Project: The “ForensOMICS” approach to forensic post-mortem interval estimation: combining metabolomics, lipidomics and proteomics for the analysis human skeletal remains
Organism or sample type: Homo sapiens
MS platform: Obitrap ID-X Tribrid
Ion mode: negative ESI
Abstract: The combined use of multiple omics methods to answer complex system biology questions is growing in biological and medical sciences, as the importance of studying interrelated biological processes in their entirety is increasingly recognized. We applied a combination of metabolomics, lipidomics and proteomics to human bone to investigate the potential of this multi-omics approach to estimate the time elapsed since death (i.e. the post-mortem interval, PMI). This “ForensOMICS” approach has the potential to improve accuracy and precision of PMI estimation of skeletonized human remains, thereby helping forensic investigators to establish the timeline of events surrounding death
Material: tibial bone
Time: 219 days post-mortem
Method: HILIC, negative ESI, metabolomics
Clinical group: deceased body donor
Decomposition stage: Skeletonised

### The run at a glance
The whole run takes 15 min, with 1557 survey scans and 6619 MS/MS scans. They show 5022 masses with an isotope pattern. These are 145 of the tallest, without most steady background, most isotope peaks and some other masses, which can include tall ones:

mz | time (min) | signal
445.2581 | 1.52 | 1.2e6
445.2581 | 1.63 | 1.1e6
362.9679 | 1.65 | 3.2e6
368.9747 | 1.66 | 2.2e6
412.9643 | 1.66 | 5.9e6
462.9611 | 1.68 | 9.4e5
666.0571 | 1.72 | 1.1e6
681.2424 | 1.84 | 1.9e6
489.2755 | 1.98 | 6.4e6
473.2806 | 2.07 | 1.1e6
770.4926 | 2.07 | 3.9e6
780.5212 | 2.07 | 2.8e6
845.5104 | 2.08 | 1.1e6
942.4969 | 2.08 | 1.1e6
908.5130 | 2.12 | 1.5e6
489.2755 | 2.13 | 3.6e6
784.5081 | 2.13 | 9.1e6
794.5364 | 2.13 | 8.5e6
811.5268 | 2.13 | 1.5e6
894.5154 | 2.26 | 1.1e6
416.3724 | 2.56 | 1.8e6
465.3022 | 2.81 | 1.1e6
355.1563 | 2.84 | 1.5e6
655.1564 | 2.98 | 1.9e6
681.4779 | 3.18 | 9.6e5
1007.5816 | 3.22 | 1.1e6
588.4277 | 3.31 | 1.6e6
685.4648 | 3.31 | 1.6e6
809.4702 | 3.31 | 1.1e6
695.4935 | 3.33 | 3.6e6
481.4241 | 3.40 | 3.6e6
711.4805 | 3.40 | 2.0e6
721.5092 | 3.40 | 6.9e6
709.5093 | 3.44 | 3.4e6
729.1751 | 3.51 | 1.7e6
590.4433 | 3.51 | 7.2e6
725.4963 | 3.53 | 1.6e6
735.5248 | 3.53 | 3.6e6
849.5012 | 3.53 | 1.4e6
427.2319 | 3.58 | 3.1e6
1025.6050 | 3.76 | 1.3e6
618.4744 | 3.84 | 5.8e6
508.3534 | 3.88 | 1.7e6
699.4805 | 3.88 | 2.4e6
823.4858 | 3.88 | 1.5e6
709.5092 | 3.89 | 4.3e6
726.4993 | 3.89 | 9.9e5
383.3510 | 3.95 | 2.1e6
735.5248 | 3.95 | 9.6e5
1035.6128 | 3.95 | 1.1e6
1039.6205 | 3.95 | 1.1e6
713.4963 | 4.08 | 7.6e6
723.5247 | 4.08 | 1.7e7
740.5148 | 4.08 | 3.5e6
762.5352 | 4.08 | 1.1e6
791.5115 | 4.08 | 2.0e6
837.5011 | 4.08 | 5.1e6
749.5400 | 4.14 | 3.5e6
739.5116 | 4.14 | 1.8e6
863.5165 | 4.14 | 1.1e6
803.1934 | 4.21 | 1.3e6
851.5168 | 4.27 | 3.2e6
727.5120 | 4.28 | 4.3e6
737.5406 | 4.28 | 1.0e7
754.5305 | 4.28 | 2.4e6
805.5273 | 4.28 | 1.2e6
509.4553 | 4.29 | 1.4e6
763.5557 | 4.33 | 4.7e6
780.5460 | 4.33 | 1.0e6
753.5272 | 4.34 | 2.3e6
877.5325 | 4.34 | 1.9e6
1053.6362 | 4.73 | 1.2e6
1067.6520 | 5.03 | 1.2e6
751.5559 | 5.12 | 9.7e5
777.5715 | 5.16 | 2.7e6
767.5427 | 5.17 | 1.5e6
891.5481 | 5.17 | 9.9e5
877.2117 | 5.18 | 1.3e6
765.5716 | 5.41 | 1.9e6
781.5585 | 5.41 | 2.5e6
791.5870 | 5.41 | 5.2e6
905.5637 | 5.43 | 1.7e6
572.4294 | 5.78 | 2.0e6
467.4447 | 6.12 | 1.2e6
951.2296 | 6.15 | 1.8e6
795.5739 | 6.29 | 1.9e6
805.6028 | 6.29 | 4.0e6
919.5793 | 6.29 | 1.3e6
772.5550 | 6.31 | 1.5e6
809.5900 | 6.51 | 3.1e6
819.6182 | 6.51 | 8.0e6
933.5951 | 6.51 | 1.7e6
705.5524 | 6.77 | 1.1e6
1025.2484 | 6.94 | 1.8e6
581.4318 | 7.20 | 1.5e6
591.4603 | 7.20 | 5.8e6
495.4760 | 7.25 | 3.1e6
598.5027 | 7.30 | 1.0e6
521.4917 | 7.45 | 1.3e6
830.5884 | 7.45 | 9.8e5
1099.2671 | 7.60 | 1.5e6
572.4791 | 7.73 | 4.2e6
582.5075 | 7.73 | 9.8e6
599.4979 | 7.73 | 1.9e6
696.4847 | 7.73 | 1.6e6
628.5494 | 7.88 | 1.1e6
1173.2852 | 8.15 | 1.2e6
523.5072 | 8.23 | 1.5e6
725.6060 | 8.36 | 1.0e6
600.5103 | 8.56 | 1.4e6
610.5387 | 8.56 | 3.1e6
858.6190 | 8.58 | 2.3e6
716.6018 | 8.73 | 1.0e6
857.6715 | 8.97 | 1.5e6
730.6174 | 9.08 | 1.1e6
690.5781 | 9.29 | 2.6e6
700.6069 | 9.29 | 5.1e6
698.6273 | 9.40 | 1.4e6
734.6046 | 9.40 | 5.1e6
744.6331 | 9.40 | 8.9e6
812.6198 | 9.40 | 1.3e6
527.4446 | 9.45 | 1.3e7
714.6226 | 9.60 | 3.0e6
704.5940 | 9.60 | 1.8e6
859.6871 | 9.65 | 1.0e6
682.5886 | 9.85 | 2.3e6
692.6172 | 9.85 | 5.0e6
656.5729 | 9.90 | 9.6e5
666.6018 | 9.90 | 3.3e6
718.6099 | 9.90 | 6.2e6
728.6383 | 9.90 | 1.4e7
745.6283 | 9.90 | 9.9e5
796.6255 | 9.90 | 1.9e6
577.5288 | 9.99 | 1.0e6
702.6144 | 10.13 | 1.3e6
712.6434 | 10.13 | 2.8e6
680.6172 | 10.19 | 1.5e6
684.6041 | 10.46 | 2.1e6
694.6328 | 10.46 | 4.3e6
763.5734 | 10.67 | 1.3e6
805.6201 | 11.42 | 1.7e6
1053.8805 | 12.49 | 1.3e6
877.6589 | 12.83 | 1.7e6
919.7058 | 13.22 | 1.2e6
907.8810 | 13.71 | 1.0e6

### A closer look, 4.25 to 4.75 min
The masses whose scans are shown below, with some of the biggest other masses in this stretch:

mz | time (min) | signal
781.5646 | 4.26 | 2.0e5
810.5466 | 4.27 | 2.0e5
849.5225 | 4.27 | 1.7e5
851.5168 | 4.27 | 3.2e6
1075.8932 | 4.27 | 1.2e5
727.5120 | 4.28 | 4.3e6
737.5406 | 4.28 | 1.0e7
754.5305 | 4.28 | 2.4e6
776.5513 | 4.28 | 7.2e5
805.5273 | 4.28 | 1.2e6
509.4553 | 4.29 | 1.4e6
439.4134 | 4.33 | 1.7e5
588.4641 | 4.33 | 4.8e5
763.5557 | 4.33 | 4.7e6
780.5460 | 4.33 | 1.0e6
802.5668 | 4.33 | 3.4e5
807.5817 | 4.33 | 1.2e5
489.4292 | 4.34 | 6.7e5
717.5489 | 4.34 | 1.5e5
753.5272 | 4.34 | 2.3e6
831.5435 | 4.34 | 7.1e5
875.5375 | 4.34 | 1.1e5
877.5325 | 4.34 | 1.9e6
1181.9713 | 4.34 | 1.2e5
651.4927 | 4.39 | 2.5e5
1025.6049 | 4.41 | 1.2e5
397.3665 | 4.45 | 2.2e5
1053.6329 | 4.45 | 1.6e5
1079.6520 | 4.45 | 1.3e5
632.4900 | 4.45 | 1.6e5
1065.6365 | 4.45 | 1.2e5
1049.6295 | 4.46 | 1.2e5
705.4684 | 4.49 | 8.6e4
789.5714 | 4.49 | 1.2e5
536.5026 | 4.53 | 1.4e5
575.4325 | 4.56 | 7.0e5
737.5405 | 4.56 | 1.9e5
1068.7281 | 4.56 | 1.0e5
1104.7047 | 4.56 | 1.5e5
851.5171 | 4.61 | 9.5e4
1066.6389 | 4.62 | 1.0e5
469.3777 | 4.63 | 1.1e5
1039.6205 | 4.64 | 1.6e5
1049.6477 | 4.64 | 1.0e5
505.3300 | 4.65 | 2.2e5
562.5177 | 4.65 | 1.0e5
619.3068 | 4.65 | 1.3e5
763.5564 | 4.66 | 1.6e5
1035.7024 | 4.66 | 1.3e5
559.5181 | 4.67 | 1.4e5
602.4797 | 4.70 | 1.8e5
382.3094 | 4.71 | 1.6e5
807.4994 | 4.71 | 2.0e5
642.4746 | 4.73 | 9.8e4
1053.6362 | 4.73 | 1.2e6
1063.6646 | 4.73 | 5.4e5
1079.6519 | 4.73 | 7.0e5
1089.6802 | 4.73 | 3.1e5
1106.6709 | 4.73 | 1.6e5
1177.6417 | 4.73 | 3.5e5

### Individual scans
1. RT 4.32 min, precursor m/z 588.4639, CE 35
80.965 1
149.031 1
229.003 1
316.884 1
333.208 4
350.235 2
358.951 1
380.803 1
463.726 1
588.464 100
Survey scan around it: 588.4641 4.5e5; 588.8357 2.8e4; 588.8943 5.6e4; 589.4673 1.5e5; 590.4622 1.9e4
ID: Composition C33H66NO5S-; not identified further.
Peak assignments: 80.965 = HO3S- | 333.208 = C17H33O4S- | 350.235 = C17H36NO4S- | 588.464 = precursor

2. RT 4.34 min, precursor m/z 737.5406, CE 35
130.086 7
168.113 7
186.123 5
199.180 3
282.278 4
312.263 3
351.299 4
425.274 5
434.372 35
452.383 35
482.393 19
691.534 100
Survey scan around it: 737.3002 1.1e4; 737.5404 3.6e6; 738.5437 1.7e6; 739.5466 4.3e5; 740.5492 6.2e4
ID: Composition C40H73N4O8-; not identified further.
Peak assignments: 130.086 = C6H12NO2- | 168.113 = C8H14N3O- | 186.123 = C8H16N3O2- | 282.278 = C18H36NO- | 425.274 = C21H37N4O5- | 434.372 = C26H48N3O2- | 452.383 = C26H50N3O3- | 482.393 = C27H52N3O4- | 691.534 = C39H71N4O6- (loss of CH2O2)

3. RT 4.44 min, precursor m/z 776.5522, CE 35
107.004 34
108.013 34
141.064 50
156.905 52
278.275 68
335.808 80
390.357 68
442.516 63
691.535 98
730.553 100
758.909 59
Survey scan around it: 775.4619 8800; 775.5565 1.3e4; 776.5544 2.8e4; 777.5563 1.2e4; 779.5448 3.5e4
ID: Ion formula probably C41H78NO12-.

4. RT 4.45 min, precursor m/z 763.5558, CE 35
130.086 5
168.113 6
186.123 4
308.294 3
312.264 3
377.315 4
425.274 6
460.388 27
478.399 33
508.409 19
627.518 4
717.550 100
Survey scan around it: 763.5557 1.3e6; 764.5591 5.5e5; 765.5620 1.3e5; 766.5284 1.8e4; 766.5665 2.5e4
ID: Ion formula probably C42H75N4O8-.
Peak assignments: 130.086 = C6H12NO2- | 168.113 = C8H14N3O- | 186.123 = C8H16N3O2- | 425.274 = C21H37N4O5- | 460.388 = C28H50N3O2- | 478.399 = C28H52N3O3- | 717.550 = C41H73N4O6- (loss of CH2O2)

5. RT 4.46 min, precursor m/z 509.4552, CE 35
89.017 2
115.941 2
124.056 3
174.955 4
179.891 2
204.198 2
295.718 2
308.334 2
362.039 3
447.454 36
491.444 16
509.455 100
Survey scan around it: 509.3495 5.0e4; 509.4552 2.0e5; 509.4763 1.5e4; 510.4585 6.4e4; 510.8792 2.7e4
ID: Likely formula C32H62O4 ([M-H]-, ion C32H61O4-). This scan alone may not settle the call.
Peak assignments: 447.454 = C31H59O- (loss of CH2O3) | 491.444 = C32H59O3- (loss of H2O) | 509.455 = precursor

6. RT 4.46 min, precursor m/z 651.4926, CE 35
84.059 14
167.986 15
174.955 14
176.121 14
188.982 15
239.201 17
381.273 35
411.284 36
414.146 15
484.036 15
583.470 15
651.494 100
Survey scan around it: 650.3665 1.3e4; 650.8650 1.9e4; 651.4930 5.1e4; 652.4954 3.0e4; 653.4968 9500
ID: Ion formula probably C37H67N2O7-.
Peak assignments: 239.201 = C15H27O2- | 381.273 = C21H37N2O4- | 411.284 = C22H39N2O5- | 583.470 = C33H63N2O6- (loss of C4H4O) | 651.494 = precursor
Chance of each structure for C37H68N2O7 [M-H]-: CCCCCC=CCCCCCCCC(=O)OC(CCCCCCCC)CCCCCCCC(=O)NCC(=O)NC(CO)C(=O)O: 0.43 | something else: 0.57

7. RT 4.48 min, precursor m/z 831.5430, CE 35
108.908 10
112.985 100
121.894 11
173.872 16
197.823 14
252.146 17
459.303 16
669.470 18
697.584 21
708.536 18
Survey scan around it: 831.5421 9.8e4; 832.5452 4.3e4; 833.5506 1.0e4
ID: Comes out with scan 4, and the two masses fit one molecule, C41H74N4O6, as [M+HCOO]- there and [M+HCOO+HCOONa]- here. From this scan alone: Ion formula probably C41H81N2NaO11P-. Another ion of the same compound would help confirm this.
Peak assignments: 112.985 = C2H2NaO4- | 252.146 = C10H22NO6- | 708.536 = C39H75NNaO8- (loss of C2H6NO3P)

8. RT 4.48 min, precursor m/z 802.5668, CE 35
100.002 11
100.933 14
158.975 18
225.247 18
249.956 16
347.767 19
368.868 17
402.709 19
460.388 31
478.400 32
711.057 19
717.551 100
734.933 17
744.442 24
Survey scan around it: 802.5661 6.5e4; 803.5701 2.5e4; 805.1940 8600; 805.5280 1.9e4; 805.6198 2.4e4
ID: No formula scored well. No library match.

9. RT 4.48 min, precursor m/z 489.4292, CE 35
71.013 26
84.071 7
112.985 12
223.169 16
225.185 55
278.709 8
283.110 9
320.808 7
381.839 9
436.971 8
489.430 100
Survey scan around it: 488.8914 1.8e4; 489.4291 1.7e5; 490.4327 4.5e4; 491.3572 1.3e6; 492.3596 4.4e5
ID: Ion formula probably C32H57O3-. This scan alone may not settle the call.
Peak assignments: 71.013 = C3H3O2- | 223.169 = C14H23O2- | 225.185 = C14H25O2- | 489.430 = precursor

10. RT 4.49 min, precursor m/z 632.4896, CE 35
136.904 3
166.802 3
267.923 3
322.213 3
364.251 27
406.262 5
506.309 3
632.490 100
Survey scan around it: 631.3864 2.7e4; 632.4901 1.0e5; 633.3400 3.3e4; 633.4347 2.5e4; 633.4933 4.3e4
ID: Ion formula probably C35H70NO6S-. This scan alone may not settle the call.
Peak assignments: 364.251 = C18H38NO4S- | 406.262 = C20H40NO5S- | 632.490 = precursor

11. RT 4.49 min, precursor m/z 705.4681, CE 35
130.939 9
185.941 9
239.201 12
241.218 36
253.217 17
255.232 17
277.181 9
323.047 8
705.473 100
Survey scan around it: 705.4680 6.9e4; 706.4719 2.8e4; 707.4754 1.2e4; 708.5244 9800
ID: Likely formula C37H71O10P ([M-H]-, ion C37H70O10P-).
Peak assignments: 239.201 = C15H27O2- | 241.218 = C15H29O2- | 253.217 = C16H29O2- | 255.232 = C16H31O2- | 277.181 = C17H25O3- | 705.473 = precursor

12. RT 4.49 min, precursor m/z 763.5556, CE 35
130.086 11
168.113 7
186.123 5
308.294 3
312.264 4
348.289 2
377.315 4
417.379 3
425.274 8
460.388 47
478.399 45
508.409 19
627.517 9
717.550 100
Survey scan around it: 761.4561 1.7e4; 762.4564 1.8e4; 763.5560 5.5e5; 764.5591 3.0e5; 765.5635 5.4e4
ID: Ion formula probably C42H75N4O8-.
Peak assignments: 130.086 = C6H12NO2- | 168.113 = C8H14N3O- | 186.123 = C8H16N3O2- | 425.274 = C21H37N4O5- | 460.388 = C28H50N3O2- | 478.399 = C28H52N3O3- | 717.550 = C41H73N4O6- (loss of CH2O2)

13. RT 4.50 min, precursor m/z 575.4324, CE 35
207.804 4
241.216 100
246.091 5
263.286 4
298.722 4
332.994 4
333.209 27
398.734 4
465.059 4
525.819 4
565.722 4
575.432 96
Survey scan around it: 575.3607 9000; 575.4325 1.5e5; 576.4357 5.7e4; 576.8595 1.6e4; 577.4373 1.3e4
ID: Ion formula probably C35H59O6-.
Peak assignments: 241.216 = C15H29O2- | 333.209 = C20H29O4- | 575.432 = precursor

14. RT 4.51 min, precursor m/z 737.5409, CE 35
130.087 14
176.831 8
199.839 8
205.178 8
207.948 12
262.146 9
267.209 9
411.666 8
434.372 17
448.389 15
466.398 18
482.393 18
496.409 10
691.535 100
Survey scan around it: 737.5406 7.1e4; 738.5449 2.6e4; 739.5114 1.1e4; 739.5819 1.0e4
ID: Ion formula probably C40H73N4O8-. This scan alone may not settle the call.
Peak assignments: 130.087 = C6H12NO2- | 262.146 = C15H20NO3- | 434.372 = C26H48N3O2- | 448.389 = C27H50N3O2- | 466.398 = C27H52N3O3- | 482.393 = C27H52N3O4- | 496.409 = C28H54N3O4- | 691.535 = C39H71N4O6- (loss of CH2O2)

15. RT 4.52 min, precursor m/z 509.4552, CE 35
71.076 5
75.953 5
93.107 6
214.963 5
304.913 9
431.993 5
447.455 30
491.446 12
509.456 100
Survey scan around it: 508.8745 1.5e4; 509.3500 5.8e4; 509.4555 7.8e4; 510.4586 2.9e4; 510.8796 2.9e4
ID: Likely formula C32H62O4 ([M-H]-, ion C32H61O4-). This scan alone may not settle the call.
Peak assignments: 447.455 = C31H59O- (loss of CH2O3) | 491.446 = C32H59O3- (loss of H2O) | 509.456 = precursor

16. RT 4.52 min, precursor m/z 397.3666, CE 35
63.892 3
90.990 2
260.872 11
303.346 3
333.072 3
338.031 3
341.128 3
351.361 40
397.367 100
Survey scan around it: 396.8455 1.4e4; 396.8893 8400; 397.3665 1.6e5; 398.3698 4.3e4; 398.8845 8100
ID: Ion formula probably C25H49O3-. Class: Fatty Acyls.
Peak assignments: 351.361 = C24H47O- (loss of CH2O2) | 397.367 = precursor

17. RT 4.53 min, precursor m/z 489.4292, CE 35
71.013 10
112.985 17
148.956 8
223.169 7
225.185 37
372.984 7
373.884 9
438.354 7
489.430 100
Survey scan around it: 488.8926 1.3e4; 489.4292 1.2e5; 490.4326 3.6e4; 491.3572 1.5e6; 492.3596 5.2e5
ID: Ion formula probably C32H57O3-. This scan alone may not settle the call.
Peak assignments: 71.013 = C3H3O2- | 223.169 = C14H23O2- | 225.185 = C14H25O2- | 489.430 = precursor

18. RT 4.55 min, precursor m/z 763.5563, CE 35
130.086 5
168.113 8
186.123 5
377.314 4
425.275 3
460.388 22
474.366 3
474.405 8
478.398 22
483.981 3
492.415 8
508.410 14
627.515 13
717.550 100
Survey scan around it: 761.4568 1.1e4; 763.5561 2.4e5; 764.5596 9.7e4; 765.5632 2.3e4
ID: Ion formula probably C42H75N4O8-.
Peak assignments: 130.086 = C6H12NO2- | 168.113 = C8H14N3O- | 186.123 = C8H16N3O2- | 460.388 = C28H50N3O2- | 474.405 = C29H52N3O2- | 478.398 = C28H52N3O3- | 717.550 = C41H73N4O6- (loss of CH2O2)

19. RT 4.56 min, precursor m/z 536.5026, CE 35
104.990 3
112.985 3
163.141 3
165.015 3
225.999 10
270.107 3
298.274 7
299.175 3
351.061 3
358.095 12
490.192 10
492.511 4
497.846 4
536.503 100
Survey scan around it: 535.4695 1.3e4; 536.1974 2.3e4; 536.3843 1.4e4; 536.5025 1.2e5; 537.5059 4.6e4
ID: Likely formula C34H67NO3 ([M-H]-, ion C34H66NO3-).

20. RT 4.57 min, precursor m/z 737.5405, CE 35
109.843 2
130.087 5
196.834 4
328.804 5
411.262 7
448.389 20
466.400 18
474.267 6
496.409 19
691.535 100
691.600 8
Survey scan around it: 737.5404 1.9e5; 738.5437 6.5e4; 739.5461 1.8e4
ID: Ion formula probably C40H73N4O8-.
Peak assignments: 130.087 = C6H12NO2- | 411.262 = C20H35N4O5- | 448.389 = C27H50N3O2- | 691.535 = C39H71N4O6- (loss of CH2O2)

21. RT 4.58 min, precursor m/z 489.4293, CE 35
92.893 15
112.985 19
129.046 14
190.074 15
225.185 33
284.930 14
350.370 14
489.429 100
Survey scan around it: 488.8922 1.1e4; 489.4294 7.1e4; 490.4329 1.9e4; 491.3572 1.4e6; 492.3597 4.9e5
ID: Ion formula probably C32H57O3-. This scan alone may not settle the call.

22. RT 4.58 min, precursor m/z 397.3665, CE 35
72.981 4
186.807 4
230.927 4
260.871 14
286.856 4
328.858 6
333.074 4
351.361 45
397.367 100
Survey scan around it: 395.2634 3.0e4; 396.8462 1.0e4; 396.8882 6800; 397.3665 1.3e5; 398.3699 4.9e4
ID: Ion formula probably C25H49O3-.
Peak assignments: 351.361 = C24H47O- (loss of CH2O2) | 397.367 = precursor

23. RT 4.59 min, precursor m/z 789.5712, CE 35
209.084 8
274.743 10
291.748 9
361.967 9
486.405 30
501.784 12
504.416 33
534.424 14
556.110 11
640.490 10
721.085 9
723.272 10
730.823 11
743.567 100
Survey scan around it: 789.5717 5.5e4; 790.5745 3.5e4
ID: Precursor loses CH2O2 to 743.567. No formula scored well. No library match.

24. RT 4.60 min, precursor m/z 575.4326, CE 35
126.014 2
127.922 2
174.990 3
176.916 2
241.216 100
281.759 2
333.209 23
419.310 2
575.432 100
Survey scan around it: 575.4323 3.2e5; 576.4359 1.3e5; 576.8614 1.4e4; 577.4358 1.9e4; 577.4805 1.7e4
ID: Ion formula probably C35H59O6-.
Peak assignments: 241.216 = C15H29O2- | 333.209 = C20H29O4- | 575.432 = precursor

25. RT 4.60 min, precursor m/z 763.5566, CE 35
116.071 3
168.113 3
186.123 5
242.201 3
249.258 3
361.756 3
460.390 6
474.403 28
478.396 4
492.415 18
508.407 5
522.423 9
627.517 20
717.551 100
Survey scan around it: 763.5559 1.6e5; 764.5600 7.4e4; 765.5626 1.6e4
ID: Ion formula probably C40H80N2O9P-. This scan alone may not settle the call.
Peak assignments: 460.390 = C26H55NO3P- | 474.403 = C27H57NO3P- | 492.415 = C27H59NO4P- | 717.551 = C39H78N2O7P- (loss of CH2O2)

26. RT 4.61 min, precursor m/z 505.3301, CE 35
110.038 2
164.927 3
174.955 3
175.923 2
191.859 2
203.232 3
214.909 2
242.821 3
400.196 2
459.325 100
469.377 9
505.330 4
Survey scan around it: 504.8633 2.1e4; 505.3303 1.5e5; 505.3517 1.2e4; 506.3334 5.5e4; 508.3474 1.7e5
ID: Composition C33H45O4-; not identified further. This scan alone may not settle the call.
Peak assignments: 459.325 = C32H43O2- (loss of CH2O2) | 505.330 = precursor

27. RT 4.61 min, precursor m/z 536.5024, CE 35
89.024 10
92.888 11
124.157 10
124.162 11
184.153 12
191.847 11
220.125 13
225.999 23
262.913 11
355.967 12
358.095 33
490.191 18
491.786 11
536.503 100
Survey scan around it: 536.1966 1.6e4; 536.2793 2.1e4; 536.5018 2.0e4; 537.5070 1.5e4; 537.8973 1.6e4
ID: Ion formula probably C34H66NO3-. This scan alone may not settle the call. Some main peaks are unassigned, so the spectrum may be mixed. The spectrum may be mixed.

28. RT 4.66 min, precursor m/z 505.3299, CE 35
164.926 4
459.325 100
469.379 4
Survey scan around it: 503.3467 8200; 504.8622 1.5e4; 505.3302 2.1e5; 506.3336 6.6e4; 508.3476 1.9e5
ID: Composition C33H45O4-; not identified further.
Peak assignments: 459.325 = C32H43O2- (loss of CH2O2)

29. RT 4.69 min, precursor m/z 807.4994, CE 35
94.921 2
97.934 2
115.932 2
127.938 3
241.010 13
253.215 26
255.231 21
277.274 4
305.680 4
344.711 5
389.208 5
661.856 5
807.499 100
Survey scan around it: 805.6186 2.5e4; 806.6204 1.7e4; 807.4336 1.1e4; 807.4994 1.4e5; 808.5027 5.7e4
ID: PI 16:0_16:1, C41H77O13P, [M-H]-; phosphatidylinositol by its class-specific fragments. Double-bond positions are not determined.
Peak assignments: 241.010 = C6H10O8P- | 253.215 = C16H29O2- | 255.231 = C16H31O2- | 807.499 = precursor

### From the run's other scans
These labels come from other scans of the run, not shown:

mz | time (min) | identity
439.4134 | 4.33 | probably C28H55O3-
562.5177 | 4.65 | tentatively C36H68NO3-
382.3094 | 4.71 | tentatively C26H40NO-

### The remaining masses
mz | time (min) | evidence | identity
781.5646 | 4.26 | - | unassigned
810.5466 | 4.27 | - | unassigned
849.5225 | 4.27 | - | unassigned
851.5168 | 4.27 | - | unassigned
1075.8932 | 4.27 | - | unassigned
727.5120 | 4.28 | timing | probably [M+Cl]- of the molecule that gives 737.5406 (C39H72N4O6)
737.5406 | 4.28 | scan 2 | C40H73N4O8-, which with 727.5120, 754.5305 and 805.5273 fits [M+HCOO]- of C39H72N4O6
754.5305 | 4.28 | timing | probably [M+NO3]- of the molecule that gives 737.5406 (C39H72N4O6)
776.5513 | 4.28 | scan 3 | tentatively C41H78NO12-
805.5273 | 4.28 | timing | probably [M+HCOO+HCOONa]- of the molecule that gives 737.5406 (C39H72N4O6)
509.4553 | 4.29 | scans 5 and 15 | probably C32H62O4 [M-H]-
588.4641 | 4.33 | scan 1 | C33H66NO5S-
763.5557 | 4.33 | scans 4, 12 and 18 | tentatively C42H75N4O8-, which with 717.5489, 753.5272 and 780.5460 fits [M+HCOO]- of C41H74N4O6
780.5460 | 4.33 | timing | probably [M+NO3]- of the molecule that gives 763.5557 (tentatively C41H74N4O6)
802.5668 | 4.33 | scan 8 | unassigned
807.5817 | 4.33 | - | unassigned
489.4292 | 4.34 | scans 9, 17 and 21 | tentatively C32H57O3-
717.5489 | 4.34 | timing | probably [M-H]- of the molecule that gives 763.5557 (tentatively C41H74N4O6)
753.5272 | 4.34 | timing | probably [M+Cl]- of the molecule that gives 763.5557 (tentatively C41H74N4O6)
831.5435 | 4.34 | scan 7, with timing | tentatively C41H81N2NaO11P-, though it may just be [M+HCOO+HCOONa]- of the molecule that gives 763.5557 (tentatively C41H74N4O6)
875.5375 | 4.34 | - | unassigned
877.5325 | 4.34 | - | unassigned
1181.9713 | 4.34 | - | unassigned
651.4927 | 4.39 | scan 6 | tentatively C37H67N2O7-
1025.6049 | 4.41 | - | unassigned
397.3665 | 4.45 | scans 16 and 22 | tentatively C25H49O3-
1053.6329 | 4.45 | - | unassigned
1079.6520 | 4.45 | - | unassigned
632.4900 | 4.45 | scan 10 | tentatively C35H70NO6S-
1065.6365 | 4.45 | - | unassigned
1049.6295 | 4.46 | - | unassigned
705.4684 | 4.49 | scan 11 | probably C37H71O10P [M-H]-
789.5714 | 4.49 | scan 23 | unassigned
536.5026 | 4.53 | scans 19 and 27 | probably C34H67NO3 [M-H]-
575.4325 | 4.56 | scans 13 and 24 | tentatively C35H59O6-
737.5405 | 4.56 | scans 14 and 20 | tentatively C40H73N4O8-
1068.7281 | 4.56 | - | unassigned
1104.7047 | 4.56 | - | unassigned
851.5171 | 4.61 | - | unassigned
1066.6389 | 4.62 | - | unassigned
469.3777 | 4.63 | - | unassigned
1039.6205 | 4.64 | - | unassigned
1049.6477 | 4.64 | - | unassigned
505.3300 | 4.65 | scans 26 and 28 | probably C33H45O4-
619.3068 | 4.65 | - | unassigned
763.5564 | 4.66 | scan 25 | tentatively C40H80N2O9P-
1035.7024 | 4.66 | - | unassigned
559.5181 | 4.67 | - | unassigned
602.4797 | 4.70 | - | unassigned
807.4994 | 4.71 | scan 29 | PI 16:0_16:1, C41H77O13P [M-H]-
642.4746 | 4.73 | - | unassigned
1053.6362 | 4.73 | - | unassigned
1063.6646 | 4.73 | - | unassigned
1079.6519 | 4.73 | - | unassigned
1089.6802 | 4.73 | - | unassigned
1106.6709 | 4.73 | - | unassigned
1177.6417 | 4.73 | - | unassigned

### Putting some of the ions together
- At 4.28 min, 4 masses probably come from one molecule, C39H72N4O6: 737.5406 [M+HCOO]-, 727.5120 [M+Cl]-, 754.5305 [M+NO3]- and 805.5273 [M+HCOO+HCOONa]-.
- At 4.33 min, 4 masses probably come from one molecule, C41H74N4O6: 763.5557 [M+HCOO]-, 717.5489 [M-H]-, 753.5272 [M+Cl]- and 780.5460 [M+NO3]-.